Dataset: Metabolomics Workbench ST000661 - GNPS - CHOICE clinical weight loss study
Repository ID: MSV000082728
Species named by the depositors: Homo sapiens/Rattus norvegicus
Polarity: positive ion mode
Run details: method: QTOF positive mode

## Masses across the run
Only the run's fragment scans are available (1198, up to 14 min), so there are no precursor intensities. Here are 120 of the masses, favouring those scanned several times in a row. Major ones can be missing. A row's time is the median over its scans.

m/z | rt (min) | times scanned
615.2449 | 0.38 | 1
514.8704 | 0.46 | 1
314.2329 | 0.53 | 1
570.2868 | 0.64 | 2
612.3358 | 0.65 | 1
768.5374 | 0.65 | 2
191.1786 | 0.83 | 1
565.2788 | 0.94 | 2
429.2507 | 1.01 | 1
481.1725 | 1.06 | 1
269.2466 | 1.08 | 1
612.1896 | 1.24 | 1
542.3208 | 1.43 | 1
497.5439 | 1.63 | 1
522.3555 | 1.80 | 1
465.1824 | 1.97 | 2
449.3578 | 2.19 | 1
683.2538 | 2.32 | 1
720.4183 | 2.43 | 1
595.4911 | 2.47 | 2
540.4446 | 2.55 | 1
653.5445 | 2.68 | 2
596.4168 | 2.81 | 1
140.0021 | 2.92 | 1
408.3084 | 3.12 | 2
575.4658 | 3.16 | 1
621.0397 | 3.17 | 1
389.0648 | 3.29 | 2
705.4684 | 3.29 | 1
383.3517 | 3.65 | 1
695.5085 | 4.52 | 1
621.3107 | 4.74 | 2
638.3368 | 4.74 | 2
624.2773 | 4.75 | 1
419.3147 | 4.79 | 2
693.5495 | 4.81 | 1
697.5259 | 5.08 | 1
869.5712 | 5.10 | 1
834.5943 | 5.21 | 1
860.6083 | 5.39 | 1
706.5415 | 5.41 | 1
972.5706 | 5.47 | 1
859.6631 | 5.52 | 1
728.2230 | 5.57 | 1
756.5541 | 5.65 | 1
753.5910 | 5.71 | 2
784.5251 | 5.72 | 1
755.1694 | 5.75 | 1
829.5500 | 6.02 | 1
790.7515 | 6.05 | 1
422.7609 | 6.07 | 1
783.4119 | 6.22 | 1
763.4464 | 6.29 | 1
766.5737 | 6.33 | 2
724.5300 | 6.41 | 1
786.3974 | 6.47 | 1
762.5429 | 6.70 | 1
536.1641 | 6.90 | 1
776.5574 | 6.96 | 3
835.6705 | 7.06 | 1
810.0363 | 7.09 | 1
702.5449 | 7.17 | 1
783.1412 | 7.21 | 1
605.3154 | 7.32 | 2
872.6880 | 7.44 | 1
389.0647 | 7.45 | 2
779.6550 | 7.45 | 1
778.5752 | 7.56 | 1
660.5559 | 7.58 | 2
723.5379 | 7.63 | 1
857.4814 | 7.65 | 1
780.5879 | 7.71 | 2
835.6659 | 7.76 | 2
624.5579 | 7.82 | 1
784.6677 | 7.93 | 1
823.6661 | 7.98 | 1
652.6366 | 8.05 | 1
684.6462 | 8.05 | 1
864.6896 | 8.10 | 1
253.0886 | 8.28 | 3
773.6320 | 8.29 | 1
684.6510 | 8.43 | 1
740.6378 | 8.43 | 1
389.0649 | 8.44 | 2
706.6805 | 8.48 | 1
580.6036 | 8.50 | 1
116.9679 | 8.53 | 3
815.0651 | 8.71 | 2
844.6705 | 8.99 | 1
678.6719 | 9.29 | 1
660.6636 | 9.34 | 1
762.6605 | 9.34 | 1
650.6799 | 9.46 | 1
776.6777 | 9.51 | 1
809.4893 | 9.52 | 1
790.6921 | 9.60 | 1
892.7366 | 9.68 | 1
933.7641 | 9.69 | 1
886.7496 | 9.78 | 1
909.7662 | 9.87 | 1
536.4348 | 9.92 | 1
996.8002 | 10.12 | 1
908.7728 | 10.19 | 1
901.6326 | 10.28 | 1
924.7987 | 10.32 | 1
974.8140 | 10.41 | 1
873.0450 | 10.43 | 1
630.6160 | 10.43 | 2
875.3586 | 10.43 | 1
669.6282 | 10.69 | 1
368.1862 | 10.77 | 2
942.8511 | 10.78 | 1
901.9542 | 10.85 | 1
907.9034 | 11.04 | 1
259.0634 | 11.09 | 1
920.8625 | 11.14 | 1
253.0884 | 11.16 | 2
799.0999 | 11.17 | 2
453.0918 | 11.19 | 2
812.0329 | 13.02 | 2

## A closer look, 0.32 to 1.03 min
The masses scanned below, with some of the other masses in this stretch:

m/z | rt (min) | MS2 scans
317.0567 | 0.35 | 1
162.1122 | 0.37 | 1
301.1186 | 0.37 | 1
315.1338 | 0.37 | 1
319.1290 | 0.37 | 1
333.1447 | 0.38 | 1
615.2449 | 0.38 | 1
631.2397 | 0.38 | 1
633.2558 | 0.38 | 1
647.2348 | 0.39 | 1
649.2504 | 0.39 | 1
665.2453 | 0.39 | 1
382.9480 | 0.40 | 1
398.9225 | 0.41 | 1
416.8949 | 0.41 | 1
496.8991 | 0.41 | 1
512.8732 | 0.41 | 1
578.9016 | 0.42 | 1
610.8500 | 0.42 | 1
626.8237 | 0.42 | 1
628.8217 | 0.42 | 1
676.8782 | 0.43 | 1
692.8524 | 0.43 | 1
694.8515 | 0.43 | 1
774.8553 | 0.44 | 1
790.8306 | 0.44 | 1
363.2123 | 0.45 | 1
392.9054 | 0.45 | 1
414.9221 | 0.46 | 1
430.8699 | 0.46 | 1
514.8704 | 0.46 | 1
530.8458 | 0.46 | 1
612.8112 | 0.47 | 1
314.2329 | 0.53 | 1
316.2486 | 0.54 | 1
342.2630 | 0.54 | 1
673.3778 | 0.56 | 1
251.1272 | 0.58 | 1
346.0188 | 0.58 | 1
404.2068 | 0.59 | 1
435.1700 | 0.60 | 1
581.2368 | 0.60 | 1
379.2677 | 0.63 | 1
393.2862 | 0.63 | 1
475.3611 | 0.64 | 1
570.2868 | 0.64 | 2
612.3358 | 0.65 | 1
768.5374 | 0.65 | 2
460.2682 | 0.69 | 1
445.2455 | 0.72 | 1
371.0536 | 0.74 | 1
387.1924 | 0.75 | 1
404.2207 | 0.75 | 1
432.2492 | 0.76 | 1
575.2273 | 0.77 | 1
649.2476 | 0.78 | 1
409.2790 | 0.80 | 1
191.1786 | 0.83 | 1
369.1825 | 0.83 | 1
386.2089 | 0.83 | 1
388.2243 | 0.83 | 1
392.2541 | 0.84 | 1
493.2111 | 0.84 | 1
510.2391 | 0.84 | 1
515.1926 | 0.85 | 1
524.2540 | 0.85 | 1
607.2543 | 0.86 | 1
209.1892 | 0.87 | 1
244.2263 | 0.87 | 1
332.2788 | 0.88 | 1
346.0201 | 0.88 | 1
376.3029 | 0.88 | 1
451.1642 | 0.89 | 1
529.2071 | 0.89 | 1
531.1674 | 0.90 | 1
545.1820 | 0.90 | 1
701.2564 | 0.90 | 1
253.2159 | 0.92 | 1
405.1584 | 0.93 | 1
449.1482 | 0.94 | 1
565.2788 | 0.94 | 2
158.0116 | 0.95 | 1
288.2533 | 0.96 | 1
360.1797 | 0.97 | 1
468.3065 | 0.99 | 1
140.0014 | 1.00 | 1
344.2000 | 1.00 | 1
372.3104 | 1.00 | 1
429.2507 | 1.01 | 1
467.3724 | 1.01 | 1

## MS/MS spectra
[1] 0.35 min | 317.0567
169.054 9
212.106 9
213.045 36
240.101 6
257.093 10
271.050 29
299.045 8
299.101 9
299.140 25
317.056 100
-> Reads as metal adduct ion.

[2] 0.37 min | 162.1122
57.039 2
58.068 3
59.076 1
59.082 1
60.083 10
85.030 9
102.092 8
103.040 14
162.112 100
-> The ion is C7H16NO3+. A better scan would help confirm this.

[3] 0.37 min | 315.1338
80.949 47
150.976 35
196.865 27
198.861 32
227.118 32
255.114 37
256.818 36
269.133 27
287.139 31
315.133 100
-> The ion is C17H19N2O4+. A better scan would help confirm this.

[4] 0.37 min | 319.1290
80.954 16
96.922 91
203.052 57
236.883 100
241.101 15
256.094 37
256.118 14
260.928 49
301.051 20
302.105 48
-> The ion is C16H19N2O5+. A better scan would help confirm this. Some main peaks are unassigned, so the spectrum may be mixed.

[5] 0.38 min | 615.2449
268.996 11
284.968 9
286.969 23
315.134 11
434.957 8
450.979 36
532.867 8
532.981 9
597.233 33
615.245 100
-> Likely formula C33H34N4O8 ([M+H]+, ion C33H35N4O8+).

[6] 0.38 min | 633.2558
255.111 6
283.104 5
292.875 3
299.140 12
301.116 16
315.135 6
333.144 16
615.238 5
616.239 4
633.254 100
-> Likely formula C33H36N4O9 ([M+H]+, ion C33H37N4O9+).
Fragment ions:
  255.111 = C12H17NO5+•
  299.140 = C17H19N2O3+
  315.135 = C17H19N2O4+
  333.144 = C17H21N2O5+
  633.254 = precursor

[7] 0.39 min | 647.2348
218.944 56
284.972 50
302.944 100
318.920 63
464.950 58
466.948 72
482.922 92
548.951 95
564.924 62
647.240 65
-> Best ion formula, uncertain: C30H40NaO14+. A better scan would help confirm this. Some main peaks are unassigned, so the spectrum may be mixed.

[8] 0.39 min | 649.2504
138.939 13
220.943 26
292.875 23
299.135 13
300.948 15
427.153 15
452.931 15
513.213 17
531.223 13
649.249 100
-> The ion is C33H37N4O10+. A better scan would help confirm this.

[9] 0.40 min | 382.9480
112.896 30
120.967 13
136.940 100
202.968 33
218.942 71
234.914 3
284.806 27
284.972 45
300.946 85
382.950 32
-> Reads as inorganic or metal-containing ion.

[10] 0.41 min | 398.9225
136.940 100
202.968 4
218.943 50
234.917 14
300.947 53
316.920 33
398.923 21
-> Reads as inorganic or metal-containing ion.

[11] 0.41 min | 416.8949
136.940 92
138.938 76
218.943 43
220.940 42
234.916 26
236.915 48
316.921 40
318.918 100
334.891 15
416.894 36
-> Reads as inorganic or metal-containing ion.

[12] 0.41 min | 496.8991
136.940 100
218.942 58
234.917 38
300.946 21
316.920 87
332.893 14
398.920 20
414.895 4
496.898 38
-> Reads as inorganic or metal-containing ion.

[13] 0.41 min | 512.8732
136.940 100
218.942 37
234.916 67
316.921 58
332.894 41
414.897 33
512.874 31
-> Reads as inorganic or metal-containing ion.

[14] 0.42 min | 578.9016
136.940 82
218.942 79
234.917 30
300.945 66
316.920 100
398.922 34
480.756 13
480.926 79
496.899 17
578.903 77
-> Reads as inorganic or metal-containing ion.

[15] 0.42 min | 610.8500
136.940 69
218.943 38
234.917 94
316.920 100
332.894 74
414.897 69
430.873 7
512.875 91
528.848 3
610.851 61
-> Reads as inorganic or metal-containing ion.

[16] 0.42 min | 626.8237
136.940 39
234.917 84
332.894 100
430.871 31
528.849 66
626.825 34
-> Reads as inorganic or metal-containing ion.

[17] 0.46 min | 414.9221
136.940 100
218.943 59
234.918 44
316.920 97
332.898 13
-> Reads as inorganic or metal-containing ion.

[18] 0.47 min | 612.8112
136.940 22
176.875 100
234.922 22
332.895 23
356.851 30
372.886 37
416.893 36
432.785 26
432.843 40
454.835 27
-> Reads as inorganic or metal-containing ion.

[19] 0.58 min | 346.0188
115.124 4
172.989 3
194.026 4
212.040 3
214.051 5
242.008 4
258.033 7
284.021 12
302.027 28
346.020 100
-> Reads as metal adduct ion.

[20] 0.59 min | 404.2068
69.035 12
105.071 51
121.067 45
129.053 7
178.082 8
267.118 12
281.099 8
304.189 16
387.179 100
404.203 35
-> Best ion formula, uncertain: C22H30NO6+. Another ion of the same compound would help confirm this.
Fragment ions:
  105.071 = C8H9+
  387.179 = C22H27O6+ (NH3 lost)
  404.203 = precursor

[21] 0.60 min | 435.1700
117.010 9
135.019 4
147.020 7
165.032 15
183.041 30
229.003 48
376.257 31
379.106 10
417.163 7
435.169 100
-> Likely formula C19H32O7P2 ([M+H]+, ion C19H33O7P2+). A better scan would help confirm this.
Structure candidates for C19H32O7P2 [M+H]+, most likely first:
  CC(C)(C)c1ccc(OP2OCC(CO)(COP(O)O)CO2)c(C(C)(C)C)c1 (in silico), p=16%
  not listed, p=84%
Fragment ions:
  147.020 = C5H8O3P+
  165.032 = C5H10O4P+
  229.003 = C5H11O6P2+
  379.106 = C15H25O7P2+ (C4H8 lost)
  435.169 = precursor

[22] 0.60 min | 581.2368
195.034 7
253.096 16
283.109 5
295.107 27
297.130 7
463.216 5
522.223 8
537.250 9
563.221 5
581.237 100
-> Best ion formula, uncertain: C33H33N4O6+. A better scan would help confirm this.
Fragment ions:
  253.096 = C15H13N2O2+
  283.109 = C16H15N2O3+
  295.107 = C17H15N2O3+
  537.250 = C32H33N4O4+ (CO2 lost)
  581.237 = precursor

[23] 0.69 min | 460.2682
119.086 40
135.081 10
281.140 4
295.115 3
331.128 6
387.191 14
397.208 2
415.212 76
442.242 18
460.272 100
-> Best ion formula, uncertain: C26H38NO6+.
Fragment ions:
  119.086 = C9H11+
  135.081 = C9H11O+
  281.140 = C15H21O5+
  415.212 = C24H31O6+ (C2H7N lost)
  460.272 = precursor

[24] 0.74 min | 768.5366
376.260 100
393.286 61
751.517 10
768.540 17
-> Best ion formula, uncertain: C42H70N7O6+. Another ion of the same compound would help confirm this.
Fragment ions:
  376.260 = C21H34N3O3+
  393.286 = C21H37N4O3+
  751.517 = C42H67N6O6+ (NH3 lost)
  768.540 = precursor

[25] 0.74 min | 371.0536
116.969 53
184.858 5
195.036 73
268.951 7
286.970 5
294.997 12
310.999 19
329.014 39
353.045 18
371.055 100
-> Reads as metal adduct ion.

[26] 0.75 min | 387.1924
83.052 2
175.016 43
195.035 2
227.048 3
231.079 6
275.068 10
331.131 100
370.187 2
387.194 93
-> Best ion formula, uncertain: C19H32O6P+.
Fragment ions:
  175.016 = C6H8O4P+
  231.079 = C10H16O4P+
  275.068 = C11H16O6P+
  331.131 = C15H24O6P+ (C4H8 lost)
  387.194 = precursor

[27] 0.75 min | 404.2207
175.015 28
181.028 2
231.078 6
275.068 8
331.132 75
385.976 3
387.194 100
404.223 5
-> Reads as metal adduct ion.

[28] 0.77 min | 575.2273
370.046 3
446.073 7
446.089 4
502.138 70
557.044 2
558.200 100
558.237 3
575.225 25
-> Tentative formulas, best first: C32H32N4NaO5+, score 0.19. Mass differences fit NH3 to 558.200.

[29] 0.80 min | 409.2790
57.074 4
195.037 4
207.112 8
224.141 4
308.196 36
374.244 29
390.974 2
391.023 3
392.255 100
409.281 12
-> Best ion formula, uncertain: C21H37N4O4+.
Structure candidates for C21H33N3O4 [M+NH4]+, most likely first:
  CC(C)(C)C(=O)Nc1cc(NC(=O)C(C)(C)C)c(O)c(NC(=O)C(C)(C)C)c1 (in silico), p=17%
  not listed, p=83%
Fragment ions:
  308.196 = C16H26N3O3+
  374.244 = C21H32N3O3+ (H2O + NH3 lost)
  392.255 = C21H34N3O4+ (NH3 lost)
  409.281 = precursor

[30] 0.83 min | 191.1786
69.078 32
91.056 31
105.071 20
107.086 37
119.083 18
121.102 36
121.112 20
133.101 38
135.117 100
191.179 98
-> The ion is C14H23+. A better scan would help confirm this.
Fragment ions:
  107.086 = C8H11+ (C6H12 lost)
  133.101 = C10H13+ (C4H10 lost)
  135.117 = C10H15+ (C4H8 lost)
  191.179 = precursor

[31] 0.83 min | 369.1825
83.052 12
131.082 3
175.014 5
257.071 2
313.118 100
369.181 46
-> Best ion formula, uncertain: C21H25N2O4+.
Fragment ions:
  313.118 = C17H17N2O4+ (C4H8 lost)
  369.181 = precursor

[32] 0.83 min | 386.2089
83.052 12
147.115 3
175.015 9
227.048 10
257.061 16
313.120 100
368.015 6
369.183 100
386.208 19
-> Best ion formula, uncertain: C19H33NO5P+.
Fragment ions:
  175.015 = C6H8O4P+
  227.048 = C10H12O4P+
  313.120 = C15H22O5P+ (C4H11N lost)
  369.183 = C19H30O5P+ (NH3 lost)
  386.208 = precursor

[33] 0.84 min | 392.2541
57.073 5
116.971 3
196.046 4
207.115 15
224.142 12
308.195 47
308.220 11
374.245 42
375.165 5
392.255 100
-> The ion is C21H34N3O4+. A better scan would help confirm this.

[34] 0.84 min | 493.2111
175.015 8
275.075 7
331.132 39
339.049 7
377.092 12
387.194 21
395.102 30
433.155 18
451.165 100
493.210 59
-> Best ion formula, uncertain: C22H39O8P2+. Another ion of the same compound would help confirm this.
Fragment ions:
  175.015 = C6H8O4P+
  377.092 = C15H23O7P2+
  395.102 = C15H25O8P2+ (C7H14 lost)
  433.155 = C19H31O7P2+ (C3H8O lost)
  451.165 = C19H33O8P2+ (C3H6 lost)
  493.210 = precursor

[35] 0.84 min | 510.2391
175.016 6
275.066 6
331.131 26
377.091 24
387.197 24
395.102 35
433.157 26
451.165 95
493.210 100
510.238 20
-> Likely formula C22H38O8P2 ([M+NH4]+, ion C22H42NO8P2+). A better scan would help confirm this.
Fragment ions:
  175.016 = C6H8O4P+
  395.102 = C15H25O8P2+
  451.165 = C19H33O8P2+ (C3H9N lost)
  493.210 = C22H39O8P2+ (NH3 lost)
  510.238 = precursor

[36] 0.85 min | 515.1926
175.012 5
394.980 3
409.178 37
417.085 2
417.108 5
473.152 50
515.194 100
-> Appears at about the same time as scan 35, and together they fit one molecule, C22H38O8P2, as [M+NH4]+ there and [M+Na]+ here. So this ion is probably C22H38NaO8P2+.

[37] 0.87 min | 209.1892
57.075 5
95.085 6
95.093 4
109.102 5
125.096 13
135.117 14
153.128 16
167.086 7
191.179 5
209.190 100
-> The ion is C14H25O+. A better scan would help confirm this.
Fragment ions:
  95.085 = C7H11+
  125.096 = C8H13O+ (C6H12 lost)
  135.117 = C10H15+ (C4H10O lost)
  153.128 = C10H17O+ (C4H8 lost)
  191.179 = C14H23+ (H2O lost)
  209.190 = precursor

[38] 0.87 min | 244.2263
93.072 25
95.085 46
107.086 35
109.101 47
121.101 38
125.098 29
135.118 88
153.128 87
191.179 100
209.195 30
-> No annotation.

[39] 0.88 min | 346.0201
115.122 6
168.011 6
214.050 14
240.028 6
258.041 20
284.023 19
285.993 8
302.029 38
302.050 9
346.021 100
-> Reads as metal adduct ion.

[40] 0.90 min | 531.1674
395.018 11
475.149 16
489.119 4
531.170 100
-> Elutes with scan 35, and together they fit one molecule, C22H38O8P2, as [M+NH4]+ there and [M+K]+ here. So this ion is probably C22H38KO8P2+.

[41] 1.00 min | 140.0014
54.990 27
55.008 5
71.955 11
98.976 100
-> Reads as inorganic or metal-containing ion.

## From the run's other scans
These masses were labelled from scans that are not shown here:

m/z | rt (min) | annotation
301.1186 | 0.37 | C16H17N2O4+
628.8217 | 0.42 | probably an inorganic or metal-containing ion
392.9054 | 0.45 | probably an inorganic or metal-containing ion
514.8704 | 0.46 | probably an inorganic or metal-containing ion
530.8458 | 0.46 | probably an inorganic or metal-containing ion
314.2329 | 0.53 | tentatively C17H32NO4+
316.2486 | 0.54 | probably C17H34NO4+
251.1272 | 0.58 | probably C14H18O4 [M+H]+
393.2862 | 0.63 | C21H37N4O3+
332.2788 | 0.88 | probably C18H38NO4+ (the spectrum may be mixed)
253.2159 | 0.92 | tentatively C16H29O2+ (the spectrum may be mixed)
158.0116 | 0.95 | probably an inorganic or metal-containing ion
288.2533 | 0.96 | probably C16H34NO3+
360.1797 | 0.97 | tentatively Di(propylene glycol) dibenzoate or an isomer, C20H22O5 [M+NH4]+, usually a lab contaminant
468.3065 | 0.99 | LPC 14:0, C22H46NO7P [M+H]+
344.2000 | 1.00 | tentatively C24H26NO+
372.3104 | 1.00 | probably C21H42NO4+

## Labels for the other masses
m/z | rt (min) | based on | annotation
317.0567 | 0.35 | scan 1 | probably a metal adduct ion
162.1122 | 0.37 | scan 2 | probably C7H16NO3+
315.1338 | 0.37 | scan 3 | probably C17H19N2O4+
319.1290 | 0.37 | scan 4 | probably C16H19N2O5+ (the spectrum may be mixed)
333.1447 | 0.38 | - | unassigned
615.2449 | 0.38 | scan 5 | probably C33H34N4O8 [M+H]+
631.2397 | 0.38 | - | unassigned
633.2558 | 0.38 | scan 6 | probably C33H36N4O9 [M+H]+
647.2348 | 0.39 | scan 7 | tentatively C30H40NaO14+ (the spectrum may be mixed)
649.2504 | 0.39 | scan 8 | probably C33H37N4O10+
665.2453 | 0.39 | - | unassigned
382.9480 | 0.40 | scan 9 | probably an inorganic or metal-containing ion
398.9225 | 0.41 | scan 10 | probably an inorganic or metal-containing ion
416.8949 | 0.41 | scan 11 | probably an inorganic or metal-containing ion
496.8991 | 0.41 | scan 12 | probably an inorganic or metal-containing ion
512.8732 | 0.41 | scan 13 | probably an inorganic or metal-containing ion
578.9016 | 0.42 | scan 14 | probably an inorganic or metal-containing ion
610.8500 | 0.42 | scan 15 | probably an inorganic or metal-containing ion
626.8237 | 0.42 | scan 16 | probably an inorganic or metal-containing ion
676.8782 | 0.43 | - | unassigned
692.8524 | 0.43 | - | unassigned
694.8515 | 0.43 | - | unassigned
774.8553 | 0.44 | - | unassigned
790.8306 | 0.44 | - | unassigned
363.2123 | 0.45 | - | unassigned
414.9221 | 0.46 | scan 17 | probably an inorganic or metal-containing ion
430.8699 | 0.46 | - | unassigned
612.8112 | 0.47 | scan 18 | probably an inorganic or metal-containing ion
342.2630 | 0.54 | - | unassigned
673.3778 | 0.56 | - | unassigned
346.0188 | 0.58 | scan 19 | probably a metal adduct ion
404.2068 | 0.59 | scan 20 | tentatively C22H30NO6+
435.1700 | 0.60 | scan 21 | probably C19H32O7P2 [M+H]+
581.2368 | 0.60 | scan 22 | tentatively C33H33N4O6+
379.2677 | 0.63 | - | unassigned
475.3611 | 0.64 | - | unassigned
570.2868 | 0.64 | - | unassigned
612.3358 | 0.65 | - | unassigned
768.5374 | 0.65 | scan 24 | tentatively C42H70N7O6+
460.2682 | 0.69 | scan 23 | tentatively C26H38NO6+
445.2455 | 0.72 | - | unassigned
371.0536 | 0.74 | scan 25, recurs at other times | probably a metal adduct ion (perhaps background, or a peak's tail)
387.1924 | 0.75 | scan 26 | tentatively C19H32O6P+
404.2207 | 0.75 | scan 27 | probably a metal adduct ion
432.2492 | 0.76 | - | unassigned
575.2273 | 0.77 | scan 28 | unassigned
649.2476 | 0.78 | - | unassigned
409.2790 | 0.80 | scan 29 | tentatively C21H37N4O4+
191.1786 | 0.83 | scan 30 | probably C14H23+
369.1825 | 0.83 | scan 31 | tentatively C21H25N2O4+
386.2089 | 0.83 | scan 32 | tentatively C19H33NO5P+
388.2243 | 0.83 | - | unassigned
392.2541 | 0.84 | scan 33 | probably C21H34N3O4+
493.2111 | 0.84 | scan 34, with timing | probably [M+H]+ of the molecule that gives 510.2391 (C22H38O8P2)
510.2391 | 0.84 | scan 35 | probably C22H38O8P2 [M+NH4]+
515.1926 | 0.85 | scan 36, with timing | probably [M+Na]+ of the molecule that gives 510.2391 (C22H38O8P2)
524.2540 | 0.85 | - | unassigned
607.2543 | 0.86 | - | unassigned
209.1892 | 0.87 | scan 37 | probably C14H25O+
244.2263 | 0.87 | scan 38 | unassigned
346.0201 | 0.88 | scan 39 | probably a metal adduct ion
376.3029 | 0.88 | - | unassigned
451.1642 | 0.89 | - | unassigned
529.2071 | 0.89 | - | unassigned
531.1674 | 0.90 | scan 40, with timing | probably [M+K]+ of the molecule that gives 510.2391 (C22H38O8P2)
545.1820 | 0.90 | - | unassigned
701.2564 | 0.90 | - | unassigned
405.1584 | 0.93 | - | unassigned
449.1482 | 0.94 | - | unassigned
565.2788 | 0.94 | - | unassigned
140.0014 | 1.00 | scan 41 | probably an inorganic or metal-containing ion
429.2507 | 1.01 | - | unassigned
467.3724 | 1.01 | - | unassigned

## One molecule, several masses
- At 0.84 min, 4 masses probably come from one molecule, C22H38O8P2: 510.2391 [M+NH4]+, 493.2111 [M+H]+, 515.1926 [M+Na]+ and 531.1674 [M+K]+.